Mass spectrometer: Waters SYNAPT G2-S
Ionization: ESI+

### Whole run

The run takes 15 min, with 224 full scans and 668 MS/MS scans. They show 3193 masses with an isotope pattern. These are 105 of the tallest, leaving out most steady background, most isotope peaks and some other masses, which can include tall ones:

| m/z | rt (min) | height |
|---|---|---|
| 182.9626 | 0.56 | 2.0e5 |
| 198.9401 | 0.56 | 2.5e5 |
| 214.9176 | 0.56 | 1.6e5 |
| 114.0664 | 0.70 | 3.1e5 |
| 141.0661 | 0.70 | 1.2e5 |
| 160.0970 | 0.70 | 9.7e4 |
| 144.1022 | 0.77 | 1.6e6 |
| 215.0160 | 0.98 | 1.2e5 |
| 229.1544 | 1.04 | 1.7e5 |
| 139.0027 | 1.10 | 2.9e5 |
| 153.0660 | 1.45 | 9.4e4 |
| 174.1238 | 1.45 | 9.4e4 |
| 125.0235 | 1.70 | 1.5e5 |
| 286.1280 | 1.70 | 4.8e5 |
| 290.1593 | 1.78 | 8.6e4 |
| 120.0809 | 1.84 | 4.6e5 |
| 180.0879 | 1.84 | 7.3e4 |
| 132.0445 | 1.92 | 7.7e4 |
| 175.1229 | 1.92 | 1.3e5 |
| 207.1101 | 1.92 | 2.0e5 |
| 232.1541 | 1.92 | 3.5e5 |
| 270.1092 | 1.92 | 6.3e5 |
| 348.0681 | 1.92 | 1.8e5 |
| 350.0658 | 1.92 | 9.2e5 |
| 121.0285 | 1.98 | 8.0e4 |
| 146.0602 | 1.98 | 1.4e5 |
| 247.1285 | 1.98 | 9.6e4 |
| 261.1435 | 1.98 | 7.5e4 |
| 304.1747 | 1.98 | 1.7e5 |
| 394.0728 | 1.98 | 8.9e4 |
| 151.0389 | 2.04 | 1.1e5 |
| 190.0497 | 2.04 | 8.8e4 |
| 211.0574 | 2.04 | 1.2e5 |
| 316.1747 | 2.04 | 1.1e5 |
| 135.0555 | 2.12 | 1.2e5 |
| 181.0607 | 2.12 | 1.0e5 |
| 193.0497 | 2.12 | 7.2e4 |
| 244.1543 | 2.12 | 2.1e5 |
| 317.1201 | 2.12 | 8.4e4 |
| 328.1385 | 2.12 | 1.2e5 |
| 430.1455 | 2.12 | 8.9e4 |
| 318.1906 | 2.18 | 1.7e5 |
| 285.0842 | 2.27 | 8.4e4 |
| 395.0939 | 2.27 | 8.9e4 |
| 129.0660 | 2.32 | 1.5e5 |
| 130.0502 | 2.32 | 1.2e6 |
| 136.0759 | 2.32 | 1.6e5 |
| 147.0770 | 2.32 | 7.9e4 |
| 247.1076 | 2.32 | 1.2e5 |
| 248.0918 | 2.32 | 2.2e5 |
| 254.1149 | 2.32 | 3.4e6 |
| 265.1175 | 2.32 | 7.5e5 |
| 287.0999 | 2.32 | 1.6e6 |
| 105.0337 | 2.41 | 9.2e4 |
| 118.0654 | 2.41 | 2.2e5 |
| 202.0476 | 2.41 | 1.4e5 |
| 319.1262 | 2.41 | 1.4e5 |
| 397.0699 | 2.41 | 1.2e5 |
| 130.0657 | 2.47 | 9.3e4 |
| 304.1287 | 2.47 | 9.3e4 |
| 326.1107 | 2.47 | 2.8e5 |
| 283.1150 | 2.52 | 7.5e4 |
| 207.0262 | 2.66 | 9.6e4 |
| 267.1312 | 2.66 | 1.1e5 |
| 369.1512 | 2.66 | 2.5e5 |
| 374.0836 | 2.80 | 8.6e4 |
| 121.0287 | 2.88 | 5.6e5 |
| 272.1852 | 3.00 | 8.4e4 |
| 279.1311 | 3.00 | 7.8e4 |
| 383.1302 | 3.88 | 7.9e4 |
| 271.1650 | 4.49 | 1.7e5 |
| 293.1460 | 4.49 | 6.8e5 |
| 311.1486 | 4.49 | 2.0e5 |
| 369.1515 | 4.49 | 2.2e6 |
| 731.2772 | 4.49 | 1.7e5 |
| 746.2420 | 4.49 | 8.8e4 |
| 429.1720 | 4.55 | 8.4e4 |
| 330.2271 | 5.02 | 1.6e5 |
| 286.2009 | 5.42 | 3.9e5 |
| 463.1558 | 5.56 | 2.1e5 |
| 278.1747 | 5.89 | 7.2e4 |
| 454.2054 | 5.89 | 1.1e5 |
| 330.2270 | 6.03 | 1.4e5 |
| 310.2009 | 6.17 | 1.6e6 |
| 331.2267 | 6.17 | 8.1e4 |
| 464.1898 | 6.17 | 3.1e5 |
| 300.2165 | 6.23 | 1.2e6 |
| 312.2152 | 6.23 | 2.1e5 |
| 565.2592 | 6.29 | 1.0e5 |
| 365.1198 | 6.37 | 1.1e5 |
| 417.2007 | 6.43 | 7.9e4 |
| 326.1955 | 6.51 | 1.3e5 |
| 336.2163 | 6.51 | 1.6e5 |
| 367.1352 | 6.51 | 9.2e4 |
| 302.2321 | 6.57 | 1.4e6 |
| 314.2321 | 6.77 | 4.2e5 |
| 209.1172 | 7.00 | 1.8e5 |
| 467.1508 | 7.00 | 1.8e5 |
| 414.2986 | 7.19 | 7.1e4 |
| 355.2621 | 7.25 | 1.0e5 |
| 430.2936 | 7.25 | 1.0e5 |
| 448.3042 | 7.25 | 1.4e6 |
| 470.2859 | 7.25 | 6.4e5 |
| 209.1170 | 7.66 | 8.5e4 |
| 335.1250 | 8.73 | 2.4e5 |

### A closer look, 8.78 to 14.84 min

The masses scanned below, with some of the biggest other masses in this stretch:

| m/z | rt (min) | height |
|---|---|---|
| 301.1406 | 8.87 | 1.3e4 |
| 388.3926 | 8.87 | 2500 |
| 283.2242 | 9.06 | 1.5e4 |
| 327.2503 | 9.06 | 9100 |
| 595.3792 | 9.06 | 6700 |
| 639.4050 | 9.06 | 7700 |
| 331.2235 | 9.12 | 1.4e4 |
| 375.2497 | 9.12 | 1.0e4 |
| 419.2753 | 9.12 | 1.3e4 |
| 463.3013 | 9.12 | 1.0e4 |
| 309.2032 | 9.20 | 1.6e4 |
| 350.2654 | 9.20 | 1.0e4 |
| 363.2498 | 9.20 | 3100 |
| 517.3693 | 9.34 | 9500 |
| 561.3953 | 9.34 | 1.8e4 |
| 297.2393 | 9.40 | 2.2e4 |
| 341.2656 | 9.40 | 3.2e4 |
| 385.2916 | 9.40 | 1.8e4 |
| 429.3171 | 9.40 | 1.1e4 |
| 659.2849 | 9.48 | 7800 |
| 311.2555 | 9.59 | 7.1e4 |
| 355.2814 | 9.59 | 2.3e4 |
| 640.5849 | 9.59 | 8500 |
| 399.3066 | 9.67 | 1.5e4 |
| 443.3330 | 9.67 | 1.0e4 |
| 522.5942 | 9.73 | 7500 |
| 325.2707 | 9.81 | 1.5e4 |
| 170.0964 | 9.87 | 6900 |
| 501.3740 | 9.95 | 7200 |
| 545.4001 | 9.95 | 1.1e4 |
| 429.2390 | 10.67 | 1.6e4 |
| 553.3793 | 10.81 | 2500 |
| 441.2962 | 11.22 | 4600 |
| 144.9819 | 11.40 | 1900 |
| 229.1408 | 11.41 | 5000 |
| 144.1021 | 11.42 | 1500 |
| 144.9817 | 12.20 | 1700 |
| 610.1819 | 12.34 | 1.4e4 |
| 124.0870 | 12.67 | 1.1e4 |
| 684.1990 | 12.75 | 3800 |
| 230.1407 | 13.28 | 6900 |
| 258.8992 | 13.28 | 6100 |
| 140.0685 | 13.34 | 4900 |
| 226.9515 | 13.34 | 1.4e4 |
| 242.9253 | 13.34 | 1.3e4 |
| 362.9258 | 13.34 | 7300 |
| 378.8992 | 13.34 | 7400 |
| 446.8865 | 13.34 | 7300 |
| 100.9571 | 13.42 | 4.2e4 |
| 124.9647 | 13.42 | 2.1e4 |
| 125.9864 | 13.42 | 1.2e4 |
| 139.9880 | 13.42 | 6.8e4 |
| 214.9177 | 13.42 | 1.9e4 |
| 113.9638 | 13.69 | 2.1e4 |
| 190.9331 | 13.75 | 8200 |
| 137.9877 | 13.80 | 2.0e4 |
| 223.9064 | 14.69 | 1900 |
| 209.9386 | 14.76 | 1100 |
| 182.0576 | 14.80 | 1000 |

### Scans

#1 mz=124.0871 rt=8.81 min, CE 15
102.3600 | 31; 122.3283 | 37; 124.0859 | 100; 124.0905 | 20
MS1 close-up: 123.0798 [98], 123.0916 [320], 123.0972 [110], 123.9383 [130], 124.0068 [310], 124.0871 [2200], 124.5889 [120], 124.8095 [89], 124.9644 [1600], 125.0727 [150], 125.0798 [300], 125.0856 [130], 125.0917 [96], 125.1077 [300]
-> Composition C6H10N3+; not identified further. This scan alone may not settle the call. The spectrum may be mixed.

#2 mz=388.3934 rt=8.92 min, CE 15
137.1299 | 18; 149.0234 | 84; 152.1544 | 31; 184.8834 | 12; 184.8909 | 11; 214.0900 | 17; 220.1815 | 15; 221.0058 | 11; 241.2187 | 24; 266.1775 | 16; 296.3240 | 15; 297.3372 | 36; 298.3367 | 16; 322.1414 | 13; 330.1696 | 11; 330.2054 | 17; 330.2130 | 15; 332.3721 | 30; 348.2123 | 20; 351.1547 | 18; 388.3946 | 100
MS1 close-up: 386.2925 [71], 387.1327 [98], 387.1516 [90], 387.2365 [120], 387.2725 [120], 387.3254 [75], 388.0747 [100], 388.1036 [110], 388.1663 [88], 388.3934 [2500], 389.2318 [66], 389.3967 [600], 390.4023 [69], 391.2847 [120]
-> Ion formula probably C27H50N+. This scan alone may not settle the call. Much of the strong signal is not assigned to this ion.

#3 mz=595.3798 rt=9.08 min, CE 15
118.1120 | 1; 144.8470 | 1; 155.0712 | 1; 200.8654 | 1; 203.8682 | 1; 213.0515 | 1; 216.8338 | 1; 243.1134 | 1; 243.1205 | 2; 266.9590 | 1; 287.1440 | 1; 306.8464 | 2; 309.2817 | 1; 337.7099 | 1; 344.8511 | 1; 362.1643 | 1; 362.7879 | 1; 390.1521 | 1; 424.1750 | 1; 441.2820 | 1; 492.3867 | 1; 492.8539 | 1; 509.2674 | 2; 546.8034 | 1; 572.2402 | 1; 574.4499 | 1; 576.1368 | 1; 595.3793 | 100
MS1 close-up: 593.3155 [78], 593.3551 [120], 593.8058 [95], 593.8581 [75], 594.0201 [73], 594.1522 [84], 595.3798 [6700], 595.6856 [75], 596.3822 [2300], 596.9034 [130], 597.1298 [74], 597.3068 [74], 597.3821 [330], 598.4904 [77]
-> Ion formula probably C31H56NaO9+. Another ion of the same compound would help confirm this.

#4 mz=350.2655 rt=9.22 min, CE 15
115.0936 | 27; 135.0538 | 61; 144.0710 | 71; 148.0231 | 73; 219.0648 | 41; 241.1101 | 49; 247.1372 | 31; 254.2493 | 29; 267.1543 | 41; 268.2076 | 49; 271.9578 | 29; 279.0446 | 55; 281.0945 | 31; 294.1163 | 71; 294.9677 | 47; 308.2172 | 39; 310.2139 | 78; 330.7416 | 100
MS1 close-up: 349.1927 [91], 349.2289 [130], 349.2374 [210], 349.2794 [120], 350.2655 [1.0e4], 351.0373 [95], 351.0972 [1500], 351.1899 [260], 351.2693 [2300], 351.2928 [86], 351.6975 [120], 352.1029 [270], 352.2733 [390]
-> Neutral losses: C3H6 to 308.2172. Ion formula probably C19H37NNaO3+. Another ion of the same compound would help confirm this. Much of the strong signal is not assigned to this ion.

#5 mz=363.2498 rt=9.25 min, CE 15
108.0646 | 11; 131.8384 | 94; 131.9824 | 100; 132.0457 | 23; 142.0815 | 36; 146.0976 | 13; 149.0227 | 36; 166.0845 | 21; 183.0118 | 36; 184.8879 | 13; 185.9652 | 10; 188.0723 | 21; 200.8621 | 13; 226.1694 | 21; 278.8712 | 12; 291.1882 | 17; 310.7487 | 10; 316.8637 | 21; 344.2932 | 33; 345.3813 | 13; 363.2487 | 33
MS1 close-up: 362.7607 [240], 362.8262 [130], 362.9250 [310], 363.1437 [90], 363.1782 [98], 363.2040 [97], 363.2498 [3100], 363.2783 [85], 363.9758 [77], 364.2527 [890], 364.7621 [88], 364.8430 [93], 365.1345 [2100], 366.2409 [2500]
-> Fragments with one fitting formula: 146.0976 C10H12N+, 108.0646 C3H10NO3+.

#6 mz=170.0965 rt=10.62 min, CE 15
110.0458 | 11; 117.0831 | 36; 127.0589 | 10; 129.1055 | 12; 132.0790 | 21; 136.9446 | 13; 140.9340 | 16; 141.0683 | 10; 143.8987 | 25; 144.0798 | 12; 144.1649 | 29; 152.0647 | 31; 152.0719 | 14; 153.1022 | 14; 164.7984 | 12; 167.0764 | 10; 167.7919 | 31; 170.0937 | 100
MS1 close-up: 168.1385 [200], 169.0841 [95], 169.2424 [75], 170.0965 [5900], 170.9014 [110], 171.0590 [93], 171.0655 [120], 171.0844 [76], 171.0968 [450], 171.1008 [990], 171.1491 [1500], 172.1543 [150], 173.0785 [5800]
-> Composition C12H12N+; not identified further. This scan alone may not settle the call. Much of the strong signal is not assigned to this ion.

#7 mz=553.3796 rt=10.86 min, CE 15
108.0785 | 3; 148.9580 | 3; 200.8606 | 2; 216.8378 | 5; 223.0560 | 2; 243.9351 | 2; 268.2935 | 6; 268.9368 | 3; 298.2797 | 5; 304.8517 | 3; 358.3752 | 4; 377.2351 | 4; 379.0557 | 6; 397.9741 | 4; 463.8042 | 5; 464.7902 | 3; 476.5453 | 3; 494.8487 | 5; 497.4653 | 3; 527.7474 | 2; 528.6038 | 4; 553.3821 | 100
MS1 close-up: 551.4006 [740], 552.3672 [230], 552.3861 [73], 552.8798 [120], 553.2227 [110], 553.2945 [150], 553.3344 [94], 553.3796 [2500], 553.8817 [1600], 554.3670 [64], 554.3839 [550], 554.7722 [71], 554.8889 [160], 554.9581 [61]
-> Likely multiply charged ion. Another ion of the same compound would help confirm this. The spectrum may be mixed.

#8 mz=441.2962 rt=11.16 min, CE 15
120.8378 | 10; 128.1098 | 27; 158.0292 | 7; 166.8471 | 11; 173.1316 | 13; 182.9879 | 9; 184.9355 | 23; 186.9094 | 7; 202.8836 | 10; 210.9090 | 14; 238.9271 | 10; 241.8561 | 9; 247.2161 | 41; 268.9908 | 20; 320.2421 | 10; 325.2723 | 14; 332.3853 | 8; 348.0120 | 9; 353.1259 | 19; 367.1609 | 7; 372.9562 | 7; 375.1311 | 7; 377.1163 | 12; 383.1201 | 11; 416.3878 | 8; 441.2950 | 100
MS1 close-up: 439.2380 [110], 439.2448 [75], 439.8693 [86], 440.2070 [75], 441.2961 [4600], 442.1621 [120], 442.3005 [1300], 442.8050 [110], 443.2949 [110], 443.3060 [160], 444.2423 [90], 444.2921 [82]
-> Ion formula probably C26H42NaO4+. Another ion of the same compound would help confirm this. Much of the strong signal is not assigned to this ion.

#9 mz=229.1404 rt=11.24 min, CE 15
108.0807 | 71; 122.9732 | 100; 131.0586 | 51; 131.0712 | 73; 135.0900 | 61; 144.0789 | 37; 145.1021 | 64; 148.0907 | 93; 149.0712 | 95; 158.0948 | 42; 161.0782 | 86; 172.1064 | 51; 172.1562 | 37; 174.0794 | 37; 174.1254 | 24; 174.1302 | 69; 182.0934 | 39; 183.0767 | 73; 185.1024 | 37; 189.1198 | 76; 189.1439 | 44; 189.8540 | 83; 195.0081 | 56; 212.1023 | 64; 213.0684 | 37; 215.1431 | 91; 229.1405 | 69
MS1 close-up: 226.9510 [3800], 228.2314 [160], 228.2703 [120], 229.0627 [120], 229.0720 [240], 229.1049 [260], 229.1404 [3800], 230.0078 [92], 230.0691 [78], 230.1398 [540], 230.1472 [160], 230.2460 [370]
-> Neutral losses: C5H8 to 161.0782. Fragments with one fitting formula: 108.0807 C7H10N+.

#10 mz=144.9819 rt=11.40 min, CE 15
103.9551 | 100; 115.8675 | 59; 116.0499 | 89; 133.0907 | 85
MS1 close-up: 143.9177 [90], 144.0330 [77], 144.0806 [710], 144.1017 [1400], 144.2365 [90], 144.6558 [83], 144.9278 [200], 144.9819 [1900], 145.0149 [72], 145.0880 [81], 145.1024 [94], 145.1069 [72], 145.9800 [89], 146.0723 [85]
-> Ion formula probably C5H2N2NaS+. This scan alone may not settle the call. Much of the strong signal is not assigned to this ion. The spectrum may be mixed.

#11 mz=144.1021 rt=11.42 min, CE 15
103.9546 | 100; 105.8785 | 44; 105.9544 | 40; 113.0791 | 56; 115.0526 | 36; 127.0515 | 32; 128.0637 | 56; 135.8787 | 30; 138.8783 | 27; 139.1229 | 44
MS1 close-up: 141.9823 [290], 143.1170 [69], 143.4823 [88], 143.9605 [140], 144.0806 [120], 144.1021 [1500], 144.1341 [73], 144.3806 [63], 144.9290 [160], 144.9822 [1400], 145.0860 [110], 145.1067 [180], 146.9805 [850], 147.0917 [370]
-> Ion formula probably C7H14NO2+. Much of the strong signal is not assigned to this ion. The spectrum may be mixed.

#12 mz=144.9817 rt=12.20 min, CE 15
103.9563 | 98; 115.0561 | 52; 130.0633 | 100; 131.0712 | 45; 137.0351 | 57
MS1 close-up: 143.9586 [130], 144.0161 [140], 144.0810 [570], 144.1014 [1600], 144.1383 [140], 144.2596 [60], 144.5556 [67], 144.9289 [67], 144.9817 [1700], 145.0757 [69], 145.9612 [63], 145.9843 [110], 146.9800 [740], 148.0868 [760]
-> Ion formula probably C2H7ClO3P+. Much of the strong signal is not assigned to this ion.

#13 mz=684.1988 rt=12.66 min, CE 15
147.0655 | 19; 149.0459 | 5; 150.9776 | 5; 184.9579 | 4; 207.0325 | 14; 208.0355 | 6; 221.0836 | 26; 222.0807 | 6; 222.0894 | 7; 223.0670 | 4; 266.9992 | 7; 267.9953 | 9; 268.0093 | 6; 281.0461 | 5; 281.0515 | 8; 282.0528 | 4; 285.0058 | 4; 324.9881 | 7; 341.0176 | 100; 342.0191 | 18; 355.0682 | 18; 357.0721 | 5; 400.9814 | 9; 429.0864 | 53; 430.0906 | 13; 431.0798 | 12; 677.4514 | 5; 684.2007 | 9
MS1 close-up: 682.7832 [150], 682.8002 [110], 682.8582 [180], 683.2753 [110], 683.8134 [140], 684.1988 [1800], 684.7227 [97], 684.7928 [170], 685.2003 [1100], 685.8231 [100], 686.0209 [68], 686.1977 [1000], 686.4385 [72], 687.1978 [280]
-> Likely siloxane background ion.

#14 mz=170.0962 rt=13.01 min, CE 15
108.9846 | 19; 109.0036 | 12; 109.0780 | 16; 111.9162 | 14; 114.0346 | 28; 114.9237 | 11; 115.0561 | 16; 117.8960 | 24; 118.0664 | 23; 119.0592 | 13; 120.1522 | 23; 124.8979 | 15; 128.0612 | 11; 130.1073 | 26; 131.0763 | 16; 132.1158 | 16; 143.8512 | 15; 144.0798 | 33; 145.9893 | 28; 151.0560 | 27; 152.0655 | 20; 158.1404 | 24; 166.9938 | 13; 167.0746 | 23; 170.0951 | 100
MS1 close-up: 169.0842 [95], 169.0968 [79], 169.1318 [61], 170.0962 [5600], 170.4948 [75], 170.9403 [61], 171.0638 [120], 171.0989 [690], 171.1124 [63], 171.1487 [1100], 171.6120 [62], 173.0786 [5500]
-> Neutral losses: C4H8 to 114.0346. Fragment formulas: 144.0798 C10H10N+, 118.0664 C8H8N+. Ion formula probably C12H12N+. Much of the strong signal is not assigned to this ion.

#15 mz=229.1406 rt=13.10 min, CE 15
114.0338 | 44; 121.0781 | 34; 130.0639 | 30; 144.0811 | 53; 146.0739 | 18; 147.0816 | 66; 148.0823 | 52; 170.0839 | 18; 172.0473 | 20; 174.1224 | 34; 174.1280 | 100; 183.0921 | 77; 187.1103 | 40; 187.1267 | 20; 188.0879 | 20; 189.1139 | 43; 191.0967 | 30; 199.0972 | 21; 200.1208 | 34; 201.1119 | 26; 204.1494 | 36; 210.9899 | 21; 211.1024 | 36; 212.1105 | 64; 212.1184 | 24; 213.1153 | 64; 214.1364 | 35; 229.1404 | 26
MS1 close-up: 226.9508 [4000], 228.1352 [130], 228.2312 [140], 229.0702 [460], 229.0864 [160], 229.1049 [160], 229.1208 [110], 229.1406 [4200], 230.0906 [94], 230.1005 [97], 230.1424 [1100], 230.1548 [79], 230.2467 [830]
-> Fragments with one fitting formula: 174.1224 C7H16N3O2+.

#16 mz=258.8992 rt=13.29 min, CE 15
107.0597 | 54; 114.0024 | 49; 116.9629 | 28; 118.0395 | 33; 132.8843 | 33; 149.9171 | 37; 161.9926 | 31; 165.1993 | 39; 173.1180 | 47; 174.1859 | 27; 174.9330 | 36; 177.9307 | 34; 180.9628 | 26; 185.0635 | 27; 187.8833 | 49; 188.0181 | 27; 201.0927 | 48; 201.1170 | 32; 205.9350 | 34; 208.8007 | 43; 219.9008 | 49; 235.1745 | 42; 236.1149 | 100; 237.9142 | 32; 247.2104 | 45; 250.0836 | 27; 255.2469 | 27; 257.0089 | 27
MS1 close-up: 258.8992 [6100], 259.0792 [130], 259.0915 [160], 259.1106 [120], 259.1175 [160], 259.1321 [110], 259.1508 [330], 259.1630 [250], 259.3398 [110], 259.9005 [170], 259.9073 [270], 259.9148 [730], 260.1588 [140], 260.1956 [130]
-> Not annotated.

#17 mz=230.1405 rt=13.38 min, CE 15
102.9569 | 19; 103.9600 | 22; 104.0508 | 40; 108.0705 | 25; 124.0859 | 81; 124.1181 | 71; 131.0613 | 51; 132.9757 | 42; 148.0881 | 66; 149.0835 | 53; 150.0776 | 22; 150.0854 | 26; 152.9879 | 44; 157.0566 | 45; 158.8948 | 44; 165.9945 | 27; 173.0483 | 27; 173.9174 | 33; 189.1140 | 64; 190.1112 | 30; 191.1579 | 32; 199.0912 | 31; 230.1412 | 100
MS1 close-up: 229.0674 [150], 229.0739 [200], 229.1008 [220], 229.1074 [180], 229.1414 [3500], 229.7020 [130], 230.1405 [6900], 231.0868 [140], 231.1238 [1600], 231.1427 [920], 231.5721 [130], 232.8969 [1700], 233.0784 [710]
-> Ion formula probably C12H16N5+. Another ion of the same compound would help confirm this.

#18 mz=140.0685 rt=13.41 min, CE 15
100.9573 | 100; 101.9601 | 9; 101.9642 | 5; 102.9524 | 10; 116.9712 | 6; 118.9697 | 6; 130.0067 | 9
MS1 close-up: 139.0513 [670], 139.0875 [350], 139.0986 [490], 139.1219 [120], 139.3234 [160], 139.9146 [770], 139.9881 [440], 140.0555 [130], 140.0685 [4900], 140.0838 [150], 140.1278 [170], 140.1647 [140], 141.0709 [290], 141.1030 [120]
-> Likely inorganic or metal-containing ion. This scan alone may not settle the call. The spectrum may be mixed.

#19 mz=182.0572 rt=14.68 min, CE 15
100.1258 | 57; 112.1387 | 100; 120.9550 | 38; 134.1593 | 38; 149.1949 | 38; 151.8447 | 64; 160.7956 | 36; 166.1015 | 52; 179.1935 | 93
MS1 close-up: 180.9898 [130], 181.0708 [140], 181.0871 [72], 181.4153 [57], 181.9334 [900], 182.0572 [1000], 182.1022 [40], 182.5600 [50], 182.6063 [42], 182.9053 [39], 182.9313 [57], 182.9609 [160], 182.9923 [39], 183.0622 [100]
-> Ion formula probably C7H13KNO2+. Another ion of the same compound would help confirm this. Much of the strong signal is not assigned to this ion. The spectrum may be mixed.

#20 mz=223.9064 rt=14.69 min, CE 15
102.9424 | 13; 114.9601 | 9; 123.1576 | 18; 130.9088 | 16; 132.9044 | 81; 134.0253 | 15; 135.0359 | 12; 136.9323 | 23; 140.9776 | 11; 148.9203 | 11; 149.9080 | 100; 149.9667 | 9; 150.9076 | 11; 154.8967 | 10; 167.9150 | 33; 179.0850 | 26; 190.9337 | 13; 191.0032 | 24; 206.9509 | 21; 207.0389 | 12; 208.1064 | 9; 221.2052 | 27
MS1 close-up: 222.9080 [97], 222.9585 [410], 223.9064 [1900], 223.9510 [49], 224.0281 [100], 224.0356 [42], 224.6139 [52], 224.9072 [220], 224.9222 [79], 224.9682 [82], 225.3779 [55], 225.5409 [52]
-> Likely inorganic or metal-containing ion. This scan alone may not settle the call.

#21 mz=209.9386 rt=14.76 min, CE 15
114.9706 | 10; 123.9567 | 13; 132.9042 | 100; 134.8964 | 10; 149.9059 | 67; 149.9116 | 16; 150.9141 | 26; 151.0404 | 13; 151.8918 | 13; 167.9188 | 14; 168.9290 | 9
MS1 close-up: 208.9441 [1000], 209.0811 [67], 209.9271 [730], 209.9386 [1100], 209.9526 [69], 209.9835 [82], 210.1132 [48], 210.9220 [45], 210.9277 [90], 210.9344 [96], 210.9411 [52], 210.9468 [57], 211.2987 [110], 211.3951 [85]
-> Likely inorganic or metal-containing ion. The spectrum may be mixed.

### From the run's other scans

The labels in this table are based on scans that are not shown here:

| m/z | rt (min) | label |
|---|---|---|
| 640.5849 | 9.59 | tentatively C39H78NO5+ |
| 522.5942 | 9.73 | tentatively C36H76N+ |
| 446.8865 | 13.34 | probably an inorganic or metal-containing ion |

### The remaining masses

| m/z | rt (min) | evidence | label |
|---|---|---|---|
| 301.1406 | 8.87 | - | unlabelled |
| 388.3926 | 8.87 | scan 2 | tentatively C27H50N+ (the spectrum may be mixed) |
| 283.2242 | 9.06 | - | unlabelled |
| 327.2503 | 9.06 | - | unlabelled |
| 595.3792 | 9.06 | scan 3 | tentatively C31H56NaO9+ |
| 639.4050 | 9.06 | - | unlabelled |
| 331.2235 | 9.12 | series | probably a PEG-type polymer or detergent, one of a series 44.026 Da apart in neutral mass |
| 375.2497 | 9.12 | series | probably a PEG-type polymer or detergent, one of a series 44.026 Da apart in neutral mass |
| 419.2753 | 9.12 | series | probably a PEG-type polymer or detergent, one of a series 44.026 Da apart in neutral mass |
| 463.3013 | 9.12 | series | probably a PEG-type polymer or detergent, one of a series 44.026 Da apart in neutral mass |
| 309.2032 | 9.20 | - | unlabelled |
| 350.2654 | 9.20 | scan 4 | tentatively C19H37NNaO3+ (the spectrum may be mixed) |
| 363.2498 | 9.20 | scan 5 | unlabelled |
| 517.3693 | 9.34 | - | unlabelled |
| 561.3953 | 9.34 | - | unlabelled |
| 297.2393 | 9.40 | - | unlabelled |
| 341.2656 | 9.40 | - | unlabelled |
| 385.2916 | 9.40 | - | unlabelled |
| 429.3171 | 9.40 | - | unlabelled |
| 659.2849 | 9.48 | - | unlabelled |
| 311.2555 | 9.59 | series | probably a PEG-type polymer or detergent, one of a series 44.026 Da apart in neutral mass |
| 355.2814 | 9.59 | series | probably a PEG-type polymer or detergent, one of a series 44.026 Da apart in neutral mass |
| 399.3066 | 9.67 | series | probably a PEG-type polymer or detergent, one of a series 44.026 Da apart in neutral mass |
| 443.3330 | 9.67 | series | probably a PEG-type polymer or detergent, one of a series 44.026 Da apart in neutral mass |
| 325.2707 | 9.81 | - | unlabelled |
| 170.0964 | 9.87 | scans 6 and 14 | probably C12H12N+ (the spectrum may be mixed) |
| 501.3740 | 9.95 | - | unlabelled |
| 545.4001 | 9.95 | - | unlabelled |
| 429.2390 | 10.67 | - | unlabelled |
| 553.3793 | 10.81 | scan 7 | probably a multiply charged ion |
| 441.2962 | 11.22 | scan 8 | tentatively C26H42NaO4+ (the spectrum may be mixed) |
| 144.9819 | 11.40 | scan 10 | tentatively C5H2N2NaS+ (the spectrum may be mixed) |
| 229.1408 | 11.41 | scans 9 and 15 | unlabelled |
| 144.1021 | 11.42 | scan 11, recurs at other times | tentatively C7H14NO2+ (the spectrum may be mixed) (perhaps background, or a peak's tail) |
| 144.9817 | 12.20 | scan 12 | tentatively C2H7ClO3P+ (the spectrum may be mixed) |
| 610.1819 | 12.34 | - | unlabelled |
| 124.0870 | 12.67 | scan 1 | probably C6H10N3+ (the spectrum may be mixed) |
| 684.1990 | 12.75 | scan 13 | probably a siloxane background ion |
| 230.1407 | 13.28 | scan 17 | tentatively C12H16N5+ |
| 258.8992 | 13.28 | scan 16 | unlabelled |
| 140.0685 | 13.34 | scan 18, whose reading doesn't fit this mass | unlabelled |
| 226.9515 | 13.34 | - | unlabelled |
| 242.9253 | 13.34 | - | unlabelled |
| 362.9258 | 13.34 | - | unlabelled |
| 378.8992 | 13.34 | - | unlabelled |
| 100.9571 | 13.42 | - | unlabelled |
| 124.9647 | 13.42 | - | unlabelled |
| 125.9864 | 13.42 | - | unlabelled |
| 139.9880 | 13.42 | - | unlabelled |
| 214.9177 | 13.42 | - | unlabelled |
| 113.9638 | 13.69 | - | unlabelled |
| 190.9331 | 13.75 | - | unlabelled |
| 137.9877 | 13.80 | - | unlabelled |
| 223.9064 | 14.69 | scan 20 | probably an inorganic or metal-containing ion |
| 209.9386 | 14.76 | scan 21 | probably an inorganic or metal-containing ion |
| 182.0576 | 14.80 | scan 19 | tentatively C7H13KNO2+ (the spectrum may be mixed) |